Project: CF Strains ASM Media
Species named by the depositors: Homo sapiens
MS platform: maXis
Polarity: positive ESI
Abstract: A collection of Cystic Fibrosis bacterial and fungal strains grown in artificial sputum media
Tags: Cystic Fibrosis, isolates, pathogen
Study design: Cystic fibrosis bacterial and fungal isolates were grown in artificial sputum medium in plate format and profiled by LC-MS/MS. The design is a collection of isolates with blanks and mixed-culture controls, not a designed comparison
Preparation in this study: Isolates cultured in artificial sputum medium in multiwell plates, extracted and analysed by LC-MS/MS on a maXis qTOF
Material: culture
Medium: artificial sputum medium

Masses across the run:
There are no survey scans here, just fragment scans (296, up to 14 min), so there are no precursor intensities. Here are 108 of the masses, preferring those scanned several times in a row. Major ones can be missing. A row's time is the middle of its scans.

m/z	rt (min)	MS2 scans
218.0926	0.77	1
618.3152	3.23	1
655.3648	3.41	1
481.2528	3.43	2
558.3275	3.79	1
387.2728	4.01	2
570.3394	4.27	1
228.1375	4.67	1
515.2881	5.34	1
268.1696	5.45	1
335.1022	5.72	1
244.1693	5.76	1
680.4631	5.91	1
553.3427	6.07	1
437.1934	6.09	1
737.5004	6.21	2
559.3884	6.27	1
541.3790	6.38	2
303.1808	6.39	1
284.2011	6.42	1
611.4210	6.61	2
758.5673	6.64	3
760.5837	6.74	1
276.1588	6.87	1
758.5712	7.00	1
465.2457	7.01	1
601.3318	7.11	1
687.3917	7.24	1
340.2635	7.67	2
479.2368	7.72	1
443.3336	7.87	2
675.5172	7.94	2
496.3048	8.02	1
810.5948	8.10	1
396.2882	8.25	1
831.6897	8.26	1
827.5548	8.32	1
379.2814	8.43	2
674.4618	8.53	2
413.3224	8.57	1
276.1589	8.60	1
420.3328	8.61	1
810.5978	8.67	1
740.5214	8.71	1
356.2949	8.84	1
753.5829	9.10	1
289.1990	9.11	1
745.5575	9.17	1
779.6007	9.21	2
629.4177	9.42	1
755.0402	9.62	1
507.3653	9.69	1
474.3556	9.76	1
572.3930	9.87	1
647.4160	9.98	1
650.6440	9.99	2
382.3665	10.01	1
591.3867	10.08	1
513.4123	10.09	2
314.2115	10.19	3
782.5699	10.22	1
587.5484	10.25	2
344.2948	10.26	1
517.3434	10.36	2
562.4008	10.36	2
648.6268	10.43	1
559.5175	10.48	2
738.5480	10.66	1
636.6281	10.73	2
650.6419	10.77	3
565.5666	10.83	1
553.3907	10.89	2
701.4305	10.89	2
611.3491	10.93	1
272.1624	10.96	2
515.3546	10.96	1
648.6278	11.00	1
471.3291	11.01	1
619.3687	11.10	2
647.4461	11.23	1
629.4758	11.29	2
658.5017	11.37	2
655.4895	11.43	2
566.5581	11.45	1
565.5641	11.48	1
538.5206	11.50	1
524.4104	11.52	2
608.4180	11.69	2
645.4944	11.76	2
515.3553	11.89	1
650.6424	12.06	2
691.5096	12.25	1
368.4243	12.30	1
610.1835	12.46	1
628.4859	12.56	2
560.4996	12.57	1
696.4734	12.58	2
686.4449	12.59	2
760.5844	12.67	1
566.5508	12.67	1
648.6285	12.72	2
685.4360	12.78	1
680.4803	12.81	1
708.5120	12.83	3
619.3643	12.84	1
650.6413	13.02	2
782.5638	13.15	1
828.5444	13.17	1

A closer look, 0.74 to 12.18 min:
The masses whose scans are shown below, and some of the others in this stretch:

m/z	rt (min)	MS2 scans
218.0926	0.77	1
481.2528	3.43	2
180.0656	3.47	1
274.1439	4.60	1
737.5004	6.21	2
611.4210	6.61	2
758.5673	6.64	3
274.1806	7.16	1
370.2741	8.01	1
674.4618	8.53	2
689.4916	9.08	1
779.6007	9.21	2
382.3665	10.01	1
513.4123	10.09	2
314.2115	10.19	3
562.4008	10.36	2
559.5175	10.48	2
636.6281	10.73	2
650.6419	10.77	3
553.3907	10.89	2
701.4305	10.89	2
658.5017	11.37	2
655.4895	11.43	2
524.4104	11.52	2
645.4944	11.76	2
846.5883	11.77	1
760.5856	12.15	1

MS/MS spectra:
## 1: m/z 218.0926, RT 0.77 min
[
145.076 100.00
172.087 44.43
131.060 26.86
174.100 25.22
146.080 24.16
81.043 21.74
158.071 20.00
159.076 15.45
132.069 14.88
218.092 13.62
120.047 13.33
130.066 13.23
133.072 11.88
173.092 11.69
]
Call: Likely formula C11H11N3O2 ([M+H]+, ion C11H12N3O2+).
Peaks:
m/z 81.043 C4H5N2+ loss of C7H7NO2
m/z 130.066 C9H8N+ loss of C2H4N2O2
m/z 131.060 C8H7N2+ loss of C3H5NO2
m/z 145.076 C9H9N2+ loss of C2H3NO2
m/z 158.071 C9H8N3+ loss of C2H4O2
m/z 172.087 C10H10N3+ loss of CH2O2
m/z 218.092 C11H12N3O2+ (precursor)

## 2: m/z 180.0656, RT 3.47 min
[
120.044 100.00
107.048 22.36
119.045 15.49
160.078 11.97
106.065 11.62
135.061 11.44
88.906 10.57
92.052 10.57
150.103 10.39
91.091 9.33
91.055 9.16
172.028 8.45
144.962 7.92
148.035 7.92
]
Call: Likely formula C9H9NO3 ([M+H]+, ion C9H10NO3+).
Ranked candidates for C9H9NO3 [M+H]+:
N-Acetylanthranilic acid, CC(=O)Nc1ccccc1C(=O)O 0.28
Methyl N-formylanthranilate, COC(=O)c1ccccc1NC=O 0.03
not listed 0.69
Peaks:
m/z 91.055 C7H7+ loss of C2H3NO3
m/z 106.065 C7H8N+ loss of C2H2O3
m/z 120.044 C7H6NO+ loss of C2H4O2

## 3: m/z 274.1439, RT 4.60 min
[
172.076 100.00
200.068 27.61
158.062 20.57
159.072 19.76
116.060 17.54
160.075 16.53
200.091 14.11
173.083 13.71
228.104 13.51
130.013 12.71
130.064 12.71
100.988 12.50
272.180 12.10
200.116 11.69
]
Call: Likely formula C16H19NO3 ([M+H]+, ion C16H20NO3+).

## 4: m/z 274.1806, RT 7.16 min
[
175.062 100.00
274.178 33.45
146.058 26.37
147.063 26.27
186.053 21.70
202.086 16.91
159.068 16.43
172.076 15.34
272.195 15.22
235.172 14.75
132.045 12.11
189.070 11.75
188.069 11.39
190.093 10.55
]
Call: Likely formula C17H23NO2 ([M+H]+, ion C17H24NO2+).
Ranked candidates for C17H23NO2 [M+H]+:
3-hydroxy-2-octyl-1H-quinolin-4-one, CCCCCCCCc1nc2ccccc2c(O)c1O (in silico) 0.08
1-hydroxy-2-octylquinolin-4-one, CCCCCCCCc1cc(=O)c2ccccc2n1O 0.06
not listed 0.86
Peaks:
m/z 132.045 C8H6NO+ loss of C9H18O
m/z 172.076 C11H10NO+ loss of C6H14O
m/z 202.086 C12H12NO2+ loss of C5H12
m/z 274.178 C17H24NO2+ (precursor)

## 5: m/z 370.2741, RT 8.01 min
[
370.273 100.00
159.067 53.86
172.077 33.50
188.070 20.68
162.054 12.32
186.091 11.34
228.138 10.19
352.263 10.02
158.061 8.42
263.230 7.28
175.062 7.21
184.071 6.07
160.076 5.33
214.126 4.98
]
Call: Ion formula probably C24H36NO2+.
Ranked candidates for C24H35NO2 [M+H]+:
CCCCCC=CCCCCCCCCc1cc(=O)c2ccccc2n1O (in silico) 0.16
not listed 0.84
Peaks:
m/z 158.061 C10H8NO+
m/z 160.076 C10H10NO+
m/z 162.054 C9H8NO2+
m/z 172.077 C11H10NO+ loss of C13H26O
m/z 186.091 C12H12NO+ loss of C12H24O
m/z 188.070 C11H10NO2+ loss of C13H26
m/z 228.138 C15H18NO+ loss of C9H18O
m/z 352.263 C24H34NO+ loss of H2O
m/z 370.273 C24H36NO2+ (precursor)

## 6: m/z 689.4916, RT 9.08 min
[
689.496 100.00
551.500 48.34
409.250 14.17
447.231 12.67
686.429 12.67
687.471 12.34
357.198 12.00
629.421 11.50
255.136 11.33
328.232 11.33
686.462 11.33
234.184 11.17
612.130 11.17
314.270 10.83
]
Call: Not annotated.

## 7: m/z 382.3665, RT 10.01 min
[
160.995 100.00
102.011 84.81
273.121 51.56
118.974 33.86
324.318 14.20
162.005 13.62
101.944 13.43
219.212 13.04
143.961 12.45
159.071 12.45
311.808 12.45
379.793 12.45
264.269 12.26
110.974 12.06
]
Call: Not annotated.

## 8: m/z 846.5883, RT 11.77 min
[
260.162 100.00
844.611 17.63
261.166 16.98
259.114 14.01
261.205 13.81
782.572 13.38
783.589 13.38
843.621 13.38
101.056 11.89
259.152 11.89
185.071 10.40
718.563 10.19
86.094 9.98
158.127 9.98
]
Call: Neutral losses: CH2O2 + H2O to 782.572.

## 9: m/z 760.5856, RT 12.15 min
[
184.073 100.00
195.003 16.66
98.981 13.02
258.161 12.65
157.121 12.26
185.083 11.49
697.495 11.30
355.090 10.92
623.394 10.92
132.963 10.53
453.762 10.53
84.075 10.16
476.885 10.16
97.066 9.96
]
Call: Composition C42H83NO8P+; not identified further. Likely class: Glycerophospholipids.
Peaks:
m/z 97.066 C6H9O+
m/z 184.073 C5H15NO4P+

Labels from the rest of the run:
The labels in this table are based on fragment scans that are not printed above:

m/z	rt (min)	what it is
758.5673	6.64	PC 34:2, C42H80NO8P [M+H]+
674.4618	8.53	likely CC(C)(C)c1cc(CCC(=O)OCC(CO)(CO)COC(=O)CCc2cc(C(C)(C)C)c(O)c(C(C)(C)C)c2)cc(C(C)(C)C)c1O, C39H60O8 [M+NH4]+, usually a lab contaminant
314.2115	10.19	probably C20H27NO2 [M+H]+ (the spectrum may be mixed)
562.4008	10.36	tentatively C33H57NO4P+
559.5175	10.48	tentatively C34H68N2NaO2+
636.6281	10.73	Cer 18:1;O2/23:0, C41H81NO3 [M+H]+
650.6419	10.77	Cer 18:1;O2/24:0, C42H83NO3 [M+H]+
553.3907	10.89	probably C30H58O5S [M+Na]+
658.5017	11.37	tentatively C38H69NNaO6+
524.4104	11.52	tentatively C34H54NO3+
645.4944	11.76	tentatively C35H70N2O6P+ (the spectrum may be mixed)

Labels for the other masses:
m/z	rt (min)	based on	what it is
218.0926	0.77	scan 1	probably C11H11N3O2 [M+H]+
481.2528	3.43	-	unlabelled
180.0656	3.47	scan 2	probably C9H9NO3 [M+H]+
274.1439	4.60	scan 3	probably C16H19NO3 [M+H]+
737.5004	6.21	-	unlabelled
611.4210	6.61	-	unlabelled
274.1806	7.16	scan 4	probably C17H23NO2 [M+H]+
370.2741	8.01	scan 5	tentatively C24H36NO2+
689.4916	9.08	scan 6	unlabelled
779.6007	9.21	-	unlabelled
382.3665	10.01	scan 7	unlabelled
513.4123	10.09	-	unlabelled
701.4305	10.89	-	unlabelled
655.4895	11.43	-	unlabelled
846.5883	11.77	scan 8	unlabelled
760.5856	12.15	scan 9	C42H83NO8P+